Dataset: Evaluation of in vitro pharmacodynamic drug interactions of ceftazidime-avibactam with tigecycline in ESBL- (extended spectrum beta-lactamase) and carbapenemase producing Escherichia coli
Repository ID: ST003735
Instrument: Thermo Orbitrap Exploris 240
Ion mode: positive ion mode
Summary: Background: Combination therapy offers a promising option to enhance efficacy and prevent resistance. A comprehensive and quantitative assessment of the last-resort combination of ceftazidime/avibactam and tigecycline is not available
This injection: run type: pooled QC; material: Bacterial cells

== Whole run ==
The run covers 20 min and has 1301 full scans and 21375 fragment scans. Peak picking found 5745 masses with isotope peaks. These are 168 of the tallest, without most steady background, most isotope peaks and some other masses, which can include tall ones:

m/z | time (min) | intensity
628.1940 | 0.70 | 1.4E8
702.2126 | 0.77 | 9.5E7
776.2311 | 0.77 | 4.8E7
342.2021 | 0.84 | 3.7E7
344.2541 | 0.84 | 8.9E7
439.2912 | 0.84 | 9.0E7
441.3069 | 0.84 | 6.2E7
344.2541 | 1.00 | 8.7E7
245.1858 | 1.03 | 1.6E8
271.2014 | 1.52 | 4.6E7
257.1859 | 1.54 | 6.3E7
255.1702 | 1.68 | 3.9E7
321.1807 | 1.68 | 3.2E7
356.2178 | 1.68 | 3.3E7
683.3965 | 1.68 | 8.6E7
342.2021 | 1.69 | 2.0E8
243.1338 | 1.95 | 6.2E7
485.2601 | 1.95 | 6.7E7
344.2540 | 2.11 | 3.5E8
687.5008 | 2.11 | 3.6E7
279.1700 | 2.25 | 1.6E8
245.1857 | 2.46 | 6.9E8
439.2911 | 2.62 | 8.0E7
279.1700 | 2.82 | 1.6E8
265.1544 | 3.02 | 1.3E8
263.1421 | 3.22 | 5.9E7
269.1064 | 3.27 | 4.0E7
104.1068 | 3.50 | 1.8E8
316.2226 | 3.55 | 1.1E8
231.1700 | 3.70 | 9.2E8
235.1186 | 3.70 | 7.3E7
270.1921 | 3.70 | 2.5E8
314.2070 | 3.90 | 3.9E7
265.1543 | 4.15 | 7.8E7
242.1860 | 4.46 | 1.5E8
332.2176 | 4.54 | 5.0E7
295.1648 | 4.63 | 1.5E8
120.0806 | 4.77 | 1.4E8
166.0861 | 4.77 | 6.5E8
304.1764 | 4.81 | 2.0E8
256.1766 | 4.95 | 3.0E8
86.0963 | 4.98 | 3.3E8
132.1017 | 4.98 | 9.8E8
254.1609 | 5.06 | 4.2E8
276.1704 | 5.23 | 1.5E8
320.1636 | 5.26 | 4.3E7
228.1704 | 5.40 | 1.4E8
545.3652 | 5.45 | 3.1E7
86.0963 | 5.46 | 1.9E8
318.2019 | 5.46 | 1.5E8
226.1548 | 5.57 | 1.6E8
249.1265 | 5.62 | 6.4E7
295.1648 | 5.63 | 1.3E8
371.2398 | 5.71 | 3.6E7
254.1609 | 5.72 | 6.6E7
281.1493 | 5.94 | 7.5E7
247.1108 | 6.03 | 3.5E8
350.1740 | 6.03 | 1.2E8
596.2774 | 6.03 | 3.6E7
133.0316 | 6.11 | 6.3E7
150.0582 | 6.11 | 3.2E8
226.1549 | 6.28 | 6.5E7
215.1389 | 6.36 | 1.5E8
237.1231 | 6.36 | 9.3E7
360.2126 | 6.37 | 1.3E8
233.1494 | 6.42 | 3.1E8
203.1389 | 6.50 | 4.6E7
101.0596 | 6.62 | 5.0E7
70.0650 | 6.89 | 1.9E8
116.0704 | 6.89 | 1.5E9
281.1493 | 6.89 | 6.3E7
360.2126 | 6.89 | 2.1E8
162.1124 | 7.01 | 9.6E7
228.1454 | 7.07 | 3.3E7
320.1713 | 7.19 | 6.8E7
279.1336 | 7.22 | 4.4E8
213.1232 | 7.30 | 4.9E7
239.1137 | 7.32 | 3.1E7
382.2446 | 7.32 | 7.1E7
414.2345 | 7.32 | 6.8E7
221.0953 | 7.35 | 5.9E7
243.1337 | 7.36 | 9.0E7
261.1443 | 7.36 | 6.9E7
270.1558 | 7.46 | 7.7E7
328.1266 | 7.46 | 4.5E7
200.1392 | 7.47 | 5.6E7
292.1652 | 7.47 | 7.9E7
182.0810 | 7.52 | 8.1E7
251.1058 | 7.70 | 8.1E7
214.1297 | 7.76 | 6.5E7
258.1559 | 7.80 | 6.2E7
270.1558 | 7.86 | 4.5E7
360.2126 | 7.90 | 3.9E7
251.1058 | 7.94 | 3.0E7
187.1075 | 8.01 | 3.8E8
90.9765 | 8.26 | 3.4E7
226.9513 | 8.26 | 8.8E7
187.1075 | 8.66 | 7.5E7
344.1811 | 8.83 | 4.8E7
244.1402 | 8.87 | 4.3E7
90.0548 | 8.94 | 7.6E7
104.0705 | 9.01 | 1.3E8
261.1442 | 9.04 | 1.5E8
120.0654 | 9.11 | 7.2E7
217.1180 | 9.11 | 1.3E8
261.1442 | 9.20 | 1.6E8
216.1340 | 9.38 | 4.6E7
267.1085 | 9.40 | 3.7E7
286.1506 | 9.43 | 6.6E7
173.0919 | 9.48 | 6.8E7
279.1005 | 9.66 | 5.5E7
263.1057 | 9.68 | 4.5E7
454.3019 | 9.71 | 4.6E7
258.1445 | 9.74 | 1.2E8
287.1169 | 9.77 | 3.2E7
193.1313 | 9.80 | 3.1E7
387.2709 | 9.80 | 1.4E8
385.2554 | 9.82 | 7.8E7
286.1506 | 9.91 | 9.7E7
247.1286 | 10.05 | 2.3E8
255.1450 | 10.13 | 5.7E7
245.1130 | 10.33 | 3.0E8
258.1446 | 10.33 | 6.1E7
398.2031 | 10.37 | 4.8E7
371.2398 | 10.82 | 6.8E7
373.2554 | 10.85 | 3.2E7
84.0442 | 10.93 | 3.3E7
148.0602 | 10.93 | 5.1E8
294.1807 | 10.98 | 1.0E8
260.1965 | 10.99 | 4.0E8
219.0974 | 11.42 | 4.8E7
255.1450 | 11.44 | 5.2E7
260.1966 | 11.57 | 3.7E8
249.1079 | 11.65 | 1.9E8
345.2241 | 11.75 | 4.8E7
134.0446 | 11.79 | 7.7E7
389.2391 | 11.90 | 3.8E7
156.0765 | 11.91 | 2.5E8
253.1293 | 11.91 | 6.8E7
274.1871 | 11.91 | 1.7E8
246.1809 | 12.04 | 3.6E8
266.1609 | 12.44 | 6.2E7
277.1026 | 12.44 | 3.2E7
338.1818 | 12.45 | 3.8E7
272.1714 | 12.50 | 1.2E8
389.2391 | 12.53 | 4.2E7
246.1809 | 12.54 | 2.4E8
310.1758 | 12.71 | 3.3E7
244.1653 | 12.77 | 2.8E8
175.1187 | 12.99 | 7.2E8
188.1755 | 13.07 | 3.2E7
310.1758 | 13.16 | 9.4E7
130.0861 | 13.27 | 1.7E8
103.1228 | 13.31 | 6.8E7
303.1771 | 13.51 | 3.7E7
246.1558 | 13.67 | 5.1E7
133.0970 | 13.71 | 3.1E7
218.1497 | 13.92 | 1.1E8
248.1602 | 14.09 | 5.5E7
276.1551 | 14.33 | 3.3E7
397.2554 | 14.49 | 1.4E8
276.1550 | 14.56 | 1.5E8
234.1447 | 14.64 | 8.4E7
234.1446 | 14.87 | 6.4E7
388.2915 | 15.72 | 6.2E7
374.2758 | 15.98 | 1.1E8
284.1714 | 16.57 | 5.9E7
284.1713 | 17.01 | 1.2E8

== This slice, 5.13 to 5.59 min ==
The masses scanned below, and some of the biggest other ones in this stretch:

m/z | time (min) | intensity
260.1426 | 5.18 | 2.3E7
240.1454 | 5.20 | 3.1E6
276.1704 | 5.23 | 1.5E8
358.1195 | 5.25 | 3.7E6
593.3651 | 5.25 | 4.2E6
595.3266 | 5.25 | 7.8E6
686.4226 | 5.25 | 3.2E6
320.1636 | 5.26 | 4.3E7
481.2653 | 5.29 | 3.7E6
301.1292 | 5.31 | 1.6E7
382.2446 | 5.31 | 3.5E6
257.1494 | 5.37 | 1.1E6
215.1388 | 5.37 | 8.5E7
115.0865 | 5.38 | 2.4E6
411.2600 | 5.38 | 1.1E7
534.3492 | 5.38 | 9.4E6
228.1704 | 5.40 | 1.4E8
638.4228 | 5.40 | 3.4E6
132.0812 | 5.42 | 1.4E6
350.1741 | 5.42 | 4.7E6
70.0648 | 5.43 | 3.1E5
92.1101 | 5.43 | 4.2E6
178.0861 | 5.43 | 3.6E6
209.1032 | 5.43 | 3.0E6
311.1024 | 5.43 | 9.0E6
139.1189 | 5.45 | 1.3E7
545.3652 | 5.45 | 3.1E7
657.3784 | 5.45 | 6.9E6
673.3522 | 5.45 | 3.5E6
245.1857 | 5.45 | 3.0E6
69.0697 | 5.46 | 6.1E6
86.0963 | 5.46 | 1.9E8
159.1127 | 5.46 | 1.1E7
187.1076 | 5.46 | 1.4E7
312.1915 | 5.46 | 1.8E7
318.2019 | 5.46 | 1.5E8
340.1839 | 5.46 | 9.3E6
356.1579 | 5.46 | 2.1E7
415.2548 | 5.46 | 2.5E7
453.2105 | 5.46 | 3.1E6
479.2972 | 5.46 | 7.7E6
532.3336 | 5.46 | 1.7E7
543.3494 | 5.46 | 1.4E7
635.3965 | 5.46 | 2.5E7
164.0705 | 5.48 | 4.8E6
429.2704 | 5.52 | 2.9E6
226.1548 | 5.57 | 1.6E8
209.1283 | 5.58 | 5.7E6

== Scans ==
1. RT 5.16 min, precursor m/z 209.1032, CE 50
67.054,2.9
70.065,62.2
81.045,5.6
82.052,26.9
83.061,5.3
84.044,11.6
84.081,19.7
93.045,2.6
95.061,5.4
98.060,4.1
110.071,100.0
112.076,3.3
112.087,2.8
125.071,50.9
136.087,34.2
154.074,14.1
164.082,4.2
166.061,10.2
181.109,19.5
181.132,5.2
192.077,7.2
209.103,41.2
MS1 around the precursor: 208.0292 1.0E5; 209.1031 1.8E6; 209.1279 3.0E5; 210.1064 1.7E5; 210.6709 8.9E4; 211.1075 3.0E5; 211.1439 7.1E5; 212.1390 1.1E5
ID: Composition C9H13N4O2+; not identified further. Estimated probability 0.99.
Fragment ions: m/z 209.103 C9H13N4O2+ precursor; m/z 192.077 C9H10N3O2+ loss of NH3; m/z 181.109 C8H13N4O+ loss of CO; m/z 166.061 C7H8N3O2+ loss of C2H5N; m/z 164.082 C8H10N3O+ loss of CH3NO; m/z 154.074 C7H10N2O2+•; m/z 136.087 C7H10N3+ loss of C2H3NO2; m/z 125.071 C6H9N2O+ loss of C3H4N2O; m/z 110.071 C5H8N3+ loss of C4H5NO2; m/z 98.060 C5H8NO+; m/z 95.061 C5H7N2+; m/z 84.081 C5H10N+; m/z 84.044 C4H6NO+; m/z 83.061 C4H7N2+; m/z 81.045 C4H5N2+; m/z 70.065 C4H8N+

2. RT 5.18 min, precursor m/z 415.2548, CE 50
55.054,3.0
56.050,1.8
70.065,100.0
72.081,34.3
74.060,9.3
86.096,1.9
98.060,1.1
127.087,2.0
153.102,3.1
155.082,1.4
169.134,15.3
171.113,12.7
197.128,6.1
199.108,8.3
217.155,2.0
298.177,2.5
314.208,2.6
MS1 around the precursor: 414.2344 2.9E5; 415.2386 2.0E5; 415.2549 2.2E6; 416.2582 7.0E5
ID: C19H35N4O6+; most likely C19H34N4O6 as [M+H]+. No structure assigned. Estimated probability 1.00.
Fragment ions: m/z 199.108 C9H15N2O3+; m/z 197.128 C10H17N2O2+; m/z 171.113 C8H15N2O2+; m/z 169.134 C9H17N2O+; m/z 74.060 C3H8NO+; m/z 72.081 C4H10N+; m/z 70.065 C4H8N+
Ranked candidates for C19H34N4O6 [M+H]+: CC(C)C(NC(=O)C(NC(=O)C1CCCN1C(=O)C(N)C(C)O)C(C)C)C(=O)O (in silico) (0.21); other (0.79)

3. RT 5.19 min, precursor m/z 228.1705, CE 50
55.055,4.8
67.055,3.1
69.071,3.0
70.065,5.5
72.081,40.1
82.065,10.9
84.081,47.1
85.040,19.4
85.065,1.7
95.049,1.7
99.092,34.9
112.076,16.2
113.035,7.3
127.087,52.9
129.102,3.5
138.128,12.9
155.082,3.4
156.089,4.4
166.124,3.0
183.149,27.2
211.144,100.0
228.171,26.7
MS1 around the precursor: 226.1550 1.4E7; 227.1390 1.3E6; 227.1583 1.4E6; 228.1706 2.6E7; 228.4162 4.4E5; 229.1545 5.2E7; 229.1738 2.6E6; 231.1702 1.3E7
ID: Composition C11H22N3O2+; not identified further. Estimated probability 0.97.
Fragment ions: m/z 228.171 C11H22N3O2+ precursor; m/z 211.144 C11H19N2O2+ loss of NH3; m/z 183.149 C10H19N2O+ loss of CH3NO; m/z 138.128 C9H16N+ loss of C2H6N2O2; m/z 127.087 C6H11N2O+; m/z 113.035 C4H5N2O2+; m/z 112.076 C6H10NO+; m/z 99.092 C5H11N2+; m/z 85.040 C3H5N2O+; m/z 84.081 C5H10N+; m/z 82.065 C5H8N+; m/z 72.081 C4H10N+; m/z 70.065 C4H8N+; m/z 55.055 C4H7+
Ranked candidates for C11H21N3O2 [M+H]+: 3-(4-aminobutyl)-6-propan-2-ylpiperazine-2,5-dione, CC(C)C1NC(=O)C(CCCCN)NC1=O (in silico) (0.10); other (0.90)

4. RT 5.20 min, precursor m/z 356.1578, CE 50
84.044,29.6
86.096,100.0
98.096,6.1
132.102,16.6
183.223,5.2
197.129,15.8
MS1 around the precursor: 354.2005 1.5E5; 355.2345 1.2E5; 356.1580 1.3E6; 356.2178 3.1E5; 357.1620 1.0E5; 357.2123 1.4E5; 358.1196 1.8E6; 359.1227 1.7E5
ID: C14H27KN3O5+; most likely C14H27N3O5 as [M+K]+. No structure assigned. This ion alone may not settle the call. Estimated probability 0.90.
Fragment ions: m/z 197.129 C10H17N2O2+; m/z 132.102 C6H14NO2+; m/z 98.096 C6H12N+; m/z 86.096 C5H12N+; m/z 84.044 C4H6NO+

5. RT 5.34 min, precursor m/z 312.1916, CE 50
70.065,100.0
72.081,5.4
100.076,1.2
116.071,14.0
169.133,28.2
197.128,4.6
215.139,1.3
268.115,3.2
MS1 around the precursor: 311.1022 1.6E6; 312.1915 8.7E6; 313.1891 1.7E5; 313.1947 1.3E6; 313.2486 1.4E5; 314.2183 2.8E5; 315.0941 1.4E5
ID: [M+H]+ of C15H25N3O4; a weak lead is Pro-Val-Pro, CC(C)C(NC(=O)C1CCCN1)C(=O)N1CCCC1C(=O)O or something close to it. Estimated probability 0.64.
Fragment ions: m/z 197.128 C10H17N2O2+; m/z 169.133 C9H17N2O+; m/z 116.071 C5H10NO2+; m/z 72.081 C4H10N+; m/z 70.065 C4H8N+

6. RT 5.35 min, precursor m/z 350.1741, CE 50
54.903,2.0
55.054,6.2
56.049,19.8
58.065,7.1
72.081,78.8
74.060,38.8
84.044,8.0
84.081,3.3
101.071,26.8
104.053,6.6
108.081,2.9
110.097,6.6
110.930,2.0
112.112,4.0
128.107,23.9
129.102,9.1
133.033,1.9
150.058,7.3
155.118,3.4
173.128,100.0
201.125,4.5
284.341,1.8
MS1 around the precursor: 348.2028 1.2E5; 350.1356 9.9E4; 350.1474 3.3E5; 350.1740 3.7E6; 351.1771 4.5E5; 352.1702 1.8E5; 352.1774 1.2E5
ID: [M+H]+ of C14H27N3O5S; a weak lead is Thr-Val-Met, CSCCC(NC(=O)C(NC(=O)C(N)C(C)O)C(C)C)C(=O)O or something close to it. Estimated probability 0.68. Class: Carboxylic acids and derivatives.
Fragment ions: m/z 173.128 C8H17N2O2+; m/z 150.058 C5H12NO2S+; m/z 129.102 C6H13N2O+; m/z 128.107 C7H14NO+; m/z 112.112 C7H14N+; m/z 110.097 C7H12N+; m/z 104.053 C4H10NS+; m/z 101.071 C4H9N2O+; m/z 84.044 C4H6NO+; m/z 74.060 C3H8NO+; m/z 72.081 C4H10N+; m/z 58.065 C3H8N+; m/z 56.049 C3H6N+; m/z 55.054 C4H7+

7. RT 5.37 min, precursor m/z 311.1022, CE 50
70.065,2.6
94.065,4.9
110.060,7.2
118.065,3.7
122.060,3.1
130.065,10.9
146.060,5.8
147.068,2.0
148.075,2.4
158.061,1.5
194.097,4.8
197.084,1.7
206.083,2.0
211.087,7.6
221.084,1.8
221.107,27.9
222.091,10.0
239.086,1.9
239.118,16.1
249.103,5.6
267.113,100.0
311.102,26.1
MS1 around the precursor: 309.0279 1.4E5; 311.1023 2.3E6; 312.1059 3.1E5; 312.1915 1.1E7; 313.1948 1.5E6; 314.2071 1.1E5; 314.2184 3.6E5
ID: C17H15N2O4+; most likely C17H14N2O4 as [M+H]+. No structure assigned. Estimated probability 0.73.
Fragment ions: m/z 311.102 C17H15N2O4+ precursor; m/z 267.113 C16H15N2O2+ loss of CO2; m/z 249.103 C16H13N2O+ loss of CH2O3; m/z 239.118 C15H15N2O+ loss of C2O3; m/z 222.091 C15H12NO+ loss of C2H3NO3; m/z 221.107 C15H13N2+ loss of C2H2O4; m/z 211.087 C13H11N2O+; m/z 194.097 C14H12N+; m/z 146.060 C9H8NO+; m/z 130.065 C9H8N+; m/z 110.060 C6H8NO+; m/z 94.065 C6H8N+

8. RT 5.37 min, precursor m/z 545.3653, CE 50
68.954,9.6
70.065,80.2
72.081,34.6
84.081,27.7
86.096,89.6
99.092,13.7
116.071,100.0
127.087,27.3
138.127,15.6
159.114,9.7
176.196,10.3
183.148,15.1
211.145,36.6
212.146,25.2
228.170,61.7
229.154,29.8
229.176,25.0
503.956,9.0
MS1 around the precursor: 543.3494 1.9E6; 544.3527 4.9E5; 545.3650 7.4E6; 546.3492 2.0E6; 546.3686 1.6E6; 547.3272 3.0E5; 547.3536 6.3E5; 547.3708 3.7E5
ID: By mass alone: 127.087 C6H11N2O+, 116.071 C5H10NO2+, 99.092 C5H11N2+, 86.096 C5H12N+, 84.081 C5H10N+, 72.081 C4H10N+, 70.065 C4H8N+. Possible markers: 86.096 (leucine or isoleucine immonium), 84.081 (lysine or pipecolate immonium), 70.065 (proline immonium). Formula: undetermined. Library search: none.

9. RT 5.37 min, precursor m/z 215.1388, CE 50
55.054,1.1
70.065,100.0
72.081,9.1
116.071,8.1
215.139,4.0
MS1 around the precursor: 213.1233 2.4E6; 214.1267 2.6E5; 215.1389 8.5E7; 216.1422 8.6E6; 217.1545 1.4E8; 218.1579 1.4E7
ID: [M+H]+ of C10H18N2O3; probably H-Pro-Val-OH, CC(C)C(NC(=O)C1CCCN1)C(=O)O or a near isomer. Estimated probability 0.78. Class: Carboxylic acids and derivatives.
Fragment ions: m/z 215.139 C10H19N2O3+ precursor; m/z 116.071 C5H10NO2+ loss of C5H9NO; m/z 72.081 C4H10N+; m/z 70.065 C4H8N+

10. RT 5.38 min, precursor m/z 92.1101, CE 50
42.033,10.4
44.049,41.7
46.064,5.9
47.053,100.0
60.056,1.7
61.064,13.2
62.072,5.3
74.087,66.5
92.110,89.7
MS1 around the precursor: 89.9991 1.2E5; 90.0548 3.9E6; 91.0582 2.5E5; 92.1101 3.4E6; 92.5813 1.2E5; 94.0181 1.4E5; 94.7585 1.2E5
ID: Neutral losses: C2H7N to 47.053. Formula: undetermined. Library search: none.

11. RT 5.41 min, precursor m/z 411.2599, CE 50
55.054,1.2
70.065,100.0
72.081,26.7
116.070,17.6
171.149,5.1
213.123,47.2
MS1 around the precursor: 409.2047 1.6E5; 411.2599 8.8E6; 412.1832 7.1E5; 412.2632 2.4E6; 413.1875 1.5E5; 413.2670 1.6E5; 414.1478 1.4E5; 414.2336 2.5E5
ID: [M+H]+ of C20H34N4O5; a weak lead is CC(C)C(N)C(=O)NC(C(=O)N1CCCC1C(=O)N1CCCC1C(=O)O)C(C)C or something close to it. Estimated probability 0.56.
Fragment ions: m/z 213.123 C10H17N2O3+; m/z 171.149 C9H19N2O+; m/z 116.070 C5H10NO2+; m/z 72.081 C4H10N+; m/z 70.065 C4H8N+

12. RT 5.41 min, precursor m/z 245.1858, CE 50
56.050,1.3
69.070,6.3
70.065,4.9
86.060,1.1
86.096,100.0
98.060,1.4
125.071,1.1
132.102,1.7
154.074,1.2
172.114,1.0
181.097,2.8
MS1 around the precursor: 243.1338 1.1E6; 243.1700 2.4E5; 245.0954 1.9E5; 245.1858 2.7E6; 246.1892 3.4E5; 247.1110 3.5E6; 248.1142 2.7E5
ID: [M+H]+ of C12H24N2O3; a weak lead is H-Leu-Ile-OH, CCC(C)C(NC(=O)C(N)CC(C)C)C(=O)O or something close to it. Estimated probability 0.58.
Fragment ions: m/z 86.096 C5H12N+; m/z 70.065 C4H8N+; m/z 69.070 C5H9+

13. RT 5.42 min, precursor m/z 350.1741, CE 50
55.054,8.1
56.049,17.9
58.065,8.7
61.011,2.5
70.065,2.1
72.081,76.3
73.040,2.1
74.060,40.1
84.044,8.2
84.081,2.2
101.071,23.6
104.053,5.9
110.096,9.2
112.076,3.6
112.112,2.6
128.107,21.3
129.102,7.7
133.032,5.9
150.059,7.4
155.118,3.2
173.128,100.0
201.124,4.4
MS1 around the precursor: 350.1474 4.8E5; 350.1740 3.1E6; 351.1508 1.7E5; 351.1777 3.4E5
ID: [M+H]+ of C14H27N3O5S; a weak lead is Thr-Val-Met, CSCCC(NC(=O)C(NC(=O)C(N)C(C)O)C(C)C)C(=O)O or something close to it. Estimated probability 0.68.
Fragment ions: m/z 201.124 C9H17N2O3+; m/z 173.128 C8H17N2O2+; m/z 150.059 C5H12NO2S+; m/z 133.032 C5H9O2S+; m/z 129.102 C6H13N2O+; m/z 128.107 C7H14NO+; m/z 110.096 C7H12N+; m/z 104.053 C4H10NS+; m/z 101.071 C4H9N2O+; m/z 84.044 C4H6NO+; m/z 74.060 C3H8NO+; m/z 72.081 C4H10N+; m/z 58.065 C3H8N+; m/z 56.049 C3H6N+; m/z 55.054 C4H7+

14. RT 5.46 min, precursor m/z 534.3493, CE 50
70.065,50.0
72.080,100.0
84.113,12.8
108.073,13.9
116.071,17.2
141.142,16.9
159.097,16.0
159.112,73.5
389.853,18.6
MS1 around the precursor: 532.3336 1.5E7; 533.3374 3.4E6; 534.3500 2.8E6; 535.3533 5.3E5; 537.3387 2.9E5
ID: By mass alone: 72.080 C4H10N+, 70.065 C4H8N+. Possible markers: 70.065 (proline immonium). Formula: undetermined. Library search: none.

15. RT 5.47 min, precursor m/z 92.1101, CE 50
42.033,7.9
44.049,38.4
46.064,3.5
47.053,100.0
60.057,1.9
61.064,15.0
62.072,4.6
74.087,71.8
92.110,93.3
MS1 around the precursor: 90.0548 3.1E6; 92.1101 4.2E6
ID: Neutral losses: C2H7N to 47.053. Formula: undetermined. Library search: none.

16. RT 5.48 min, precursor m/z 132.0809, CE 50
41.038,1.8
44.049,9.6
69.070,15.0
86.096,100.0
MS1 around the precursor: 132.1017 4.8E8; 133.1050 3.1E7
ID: Tentative composition C9H10N+. May be an in-source fragment. Much of the strong signal is not assigned to this ion. The spectrum may be mixed.

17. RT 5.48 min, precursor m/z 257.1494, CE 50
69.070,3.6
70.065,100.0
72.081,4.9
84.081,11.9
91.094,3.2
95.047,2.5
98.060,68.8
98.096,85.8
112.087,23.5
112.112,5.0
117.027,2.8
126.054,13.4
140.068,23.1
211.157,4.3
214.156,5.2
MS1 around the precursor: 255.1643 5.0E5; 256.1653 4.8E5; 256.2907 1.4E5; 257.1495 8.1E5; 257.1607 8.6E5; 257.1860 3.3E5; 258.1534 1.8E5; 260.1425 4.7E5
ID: C12H21N2O4+; most likely C12H20N2O4 as [M+H]+. No structure assigned. Estimated probability 0.77. Class: Carboxylic acids and derivatives. The spectrum may be mixed.
Fragment ions: m/z 126.054 C6H8NO2+; m/z 112.112 C7H14N+; m/z 98.096 C6H12N+; m/z 98.060 C5H8NO+; m/z 84.081 C5H10N+; m/z 72.081 C4H10N+; m/z 70.065 C4H8N+
Ranked candidates for C12H20N2O4 [M+H]+: CCC(C)C(NC(=O)C1CCCN1C=O)C(=O)O (in silico) (0.08); CC(C)CC(NC(=O)C1CCCN1C=O)C(=O)O (in silico) (0.07); other (0.85)

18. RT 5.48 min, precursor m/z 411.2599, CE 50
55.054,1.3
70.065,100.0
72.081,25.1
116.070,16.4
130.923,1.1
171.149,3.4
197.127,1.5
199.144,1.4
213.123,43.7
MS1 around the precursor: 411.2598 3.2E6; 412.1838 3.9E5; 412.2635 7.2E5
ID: [M+H]+ of C20H34N4O5; a weak lead is CC(C)C(N)C(=O)NC(C(=O)N1CCCC1C(=O)N1CCCC1C(=O)O)C(C)C or something close to it. Estimated probability 0.56. Class: Polypeptides.
Fragment ions: m/z 213.123 C10H17N2O3+; m/z 116.070 C5H10NO2+; m/z 72.081 C4H10N+; m/z 70.065 C4H8N+

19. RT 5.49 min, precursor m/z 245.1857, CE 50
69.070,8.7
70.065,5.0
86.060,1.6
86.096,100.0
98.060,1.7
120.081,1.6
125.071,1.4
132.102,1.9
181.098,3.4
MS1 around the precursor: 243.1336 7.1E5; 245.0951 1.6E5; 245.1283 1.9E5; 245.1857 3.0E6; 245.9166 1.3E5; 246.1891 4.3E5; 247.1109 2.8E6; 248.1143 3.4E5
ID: [M+H]+ of C12H24N2O3; a weak lead is H-Leu-Ile-OH, CCC(C)C(NC(=O)C(N)CC(C)C)C(=O)O or something close to it. Estimated probability 0.58. Class: Carboxylic acids and derivatives.
Fragment ions: m/z 86.096 C5H12N+; m/z 70.065 C4H8N+; m/z 69.070 C5H9+

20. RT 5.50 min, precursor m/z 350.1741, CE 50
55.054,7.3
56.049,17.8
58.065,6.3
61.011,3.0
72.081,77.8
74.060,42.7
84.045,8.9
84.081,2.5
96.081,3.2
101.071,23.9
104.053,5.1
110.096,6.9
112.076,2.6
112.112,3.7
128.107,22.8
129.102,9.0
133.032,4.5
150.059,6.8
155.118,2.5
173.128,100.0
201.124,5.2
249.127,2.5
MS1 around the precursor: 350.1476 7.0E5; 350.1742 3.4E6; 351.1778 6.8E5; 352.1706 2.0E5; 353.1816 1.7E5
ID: [M+H]+ of C14H27N3O5S; a weak lead is Thr-Val-Met, CSCCC(NC(=O)C(NC(=O)C(N)C(C)O)C(C)C)C(=O)O or something close to it. Estimated probability 0.68. Class: Carboxylic acids and derivatives.
Fragment ions: m/z 201.124 C9H17N2O3+; m/z 173.128 C8H17N2O2+; m/z 150.059 C5H12NO2S+; m/z 133.032 C5H9O2S+; m/z 129.102 C6H13N2O+; m/z 128.107 C7H14NO+; m/z 110.096 C7H12N+; m/z 104.053 C4H10NS+; m/z 101.071 C4H9N2O+; m/z 84.045 C4H6NO+; m/z 74.060 C3H8NO+; m/z 72.081 C4H10N+; m/z 58.065 C3H8N+; m/z 56.049 C3H6N+; m/z 55.054 C4H7+

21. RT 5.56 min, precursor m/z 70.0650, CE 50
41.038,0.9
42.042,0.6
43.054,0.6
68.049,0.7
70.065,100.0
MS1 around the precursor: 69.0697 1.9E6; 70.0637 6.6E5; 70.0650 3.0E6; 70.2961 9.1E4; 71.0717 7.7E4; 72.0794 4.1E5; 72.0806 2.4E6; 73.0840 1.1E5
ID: This mass peaks at the same time as that of scan 5, which has this ion among its fragments, so it may be a piece broken off in the ion source. Going by this scan only: Composition C4H8N+; not identified further. May be an in-source fragment. Estimated probability 0.99.
Fragment ions: m/z 70.065 C4H8N+ precursor; m/z 43.054 C3H7+ loss of HCN; m/z 41.038 C3H5+ loss of CH3N

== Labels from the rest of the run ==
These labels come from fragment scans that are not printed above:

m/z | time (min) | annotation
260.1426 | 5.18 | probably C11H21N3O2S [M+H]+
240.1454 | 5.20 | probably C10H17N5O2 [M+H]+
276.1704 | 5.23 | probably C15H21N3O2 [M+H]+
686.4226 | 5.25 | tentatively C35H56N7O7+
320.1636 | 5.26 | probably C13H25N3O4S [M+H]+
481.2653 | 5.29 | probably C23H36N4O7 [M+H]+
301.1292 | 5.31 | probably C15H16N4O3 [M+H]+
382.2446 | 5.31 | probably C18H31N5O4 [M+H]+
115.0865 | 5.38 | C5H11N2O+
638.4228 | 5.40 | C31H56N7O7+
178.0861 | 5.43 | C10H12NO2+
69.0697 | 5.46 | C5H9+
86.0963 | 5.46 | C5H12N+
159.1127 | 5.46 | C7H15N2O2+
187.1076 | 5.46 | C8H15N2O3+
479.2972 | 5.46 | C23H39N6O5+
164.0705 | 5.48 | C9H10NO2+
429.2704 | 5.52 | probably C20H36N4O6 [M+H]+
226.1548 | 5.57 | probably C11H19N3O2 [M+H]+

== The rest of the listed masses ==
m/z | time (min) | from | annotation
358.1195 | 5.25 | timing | probably [M+K]+ of the molecule that gives 320.1636 (C13H25N3O4S)
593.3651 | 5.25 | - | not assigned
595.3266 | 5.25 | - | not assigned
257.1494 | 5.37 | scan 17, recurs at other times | probably C12H20N2O4 [M+H]+ (the spectrum may be mixed) (perhaps background, or a peak's tail)
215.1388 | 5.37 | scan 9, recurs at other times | likely H-Pro-Val-OH or an isomer, C10H18N2O3 [M+H]+ (perhaps background, or a peak's tail)
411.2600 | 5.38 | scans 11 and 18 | tentatively CC(C)C(N)C(=O)NC(C(=O)N1CCCC1C(=O)N1CCCC1C(=O)O)C(C)C or an isomer, C20H34N4O5 [M+H]+
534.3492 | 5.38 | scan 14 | not assigned
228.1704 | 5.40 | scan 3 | C11H22N3O2+
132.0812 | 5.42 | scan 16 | tentatively C9H10N+ (the spectrum may be mixed)
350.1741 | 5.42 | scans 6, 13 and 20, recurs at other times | tentatively Thr-Val-Met or an isomer, C14H27N3O5S [M+H]+ (perhaps background, or a peak's tail)
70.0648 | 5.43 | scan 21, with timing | C4H8N+, probably an in-source fragment of the molecule that gives 312.1915 (tentatively Pro-Val-Pro or an isomer)
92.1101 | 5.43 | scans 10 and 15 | not assigned
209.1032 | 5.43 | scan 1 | C9H13N4O2+
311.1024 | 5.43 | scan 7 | probably C17H14N2O4 [M+H]+
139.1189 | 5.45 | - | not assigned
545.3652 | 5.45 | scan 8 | not assigned
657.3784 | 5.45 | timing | probably [2M+Na]+ of the molecule that gives 356.1579 (C14H27N3O5)
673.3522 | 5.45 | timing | probably [2M+K]+ of the molecule that gives 356.1579 (C14H27N3O5)
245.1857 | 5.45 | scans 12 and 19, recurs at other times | tentatively H-Leu-Ile-OH or an isomer, C12H24N2O3 [M+H]+ (perhaps background, or a peak's tail)
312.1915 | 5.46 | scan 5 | tentatively Pro-Val-Pro or an isomer, C15H25N3O4 [M+H]+
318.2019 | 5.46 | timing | probably [M+H]+ of the molecule that gives 356.1579 (C14H27N3O5)
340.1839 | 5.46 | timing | probably [M+Na]+ of the molecule that gives 356.1579 (C14H27N3O5)
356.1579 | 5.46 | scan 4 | probably C14H27N3O5 [M+K]+
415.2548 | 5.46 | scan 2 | probably C19H34N4O6 [M+H]+
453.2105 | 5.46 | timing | probably [M+K]+ of the molecule that gives 415.2548 (C19H34N4O6)
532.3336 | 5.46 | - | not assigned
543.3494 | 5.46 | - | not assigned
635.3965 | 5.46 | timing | probably [2M+H]+ of the molecule that gives 356.1579 (C14H27N3O5)
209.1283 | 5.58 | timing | probably [M+H-NH3]+ of the molecule that gives 226.1548 (C11H19N3O2)

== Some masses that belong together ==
- At 5.26 min, 2 masses probably come from one molecule, C13H25N3O4S: 320.1636 [M+H]+ and 358.1195 [M+K]+.
- At 5.46 min, 2 masses probably come from one molecule, tentatively Pro-Val-Pro or an isomer (C15H25N3O4): 312.1915 [M+H]+ and 70.0648 fragment.
- At 5.46 min, 2 masses probably come from one molecule, C19H34N4O6: 415.2548 [M+H]+ and 453.2105 [M+K]+.
- At 5.46 min, 6 masses probably come from one molecule, C14H27N3O5: 356.1579 [M+K]+, 318.2019 [M+H]+, 340.1839 [M+Na]+, 635.3965 [2M+H]+, 657.3784 [2M+Na]+ and 673.3522 [2M+K]+.
- At 5.57 min, 2 masses probably come from one molecule, C11H19N3O2: 226.1548 [M+H]+ and 209.1283 [M+H-NH3]+.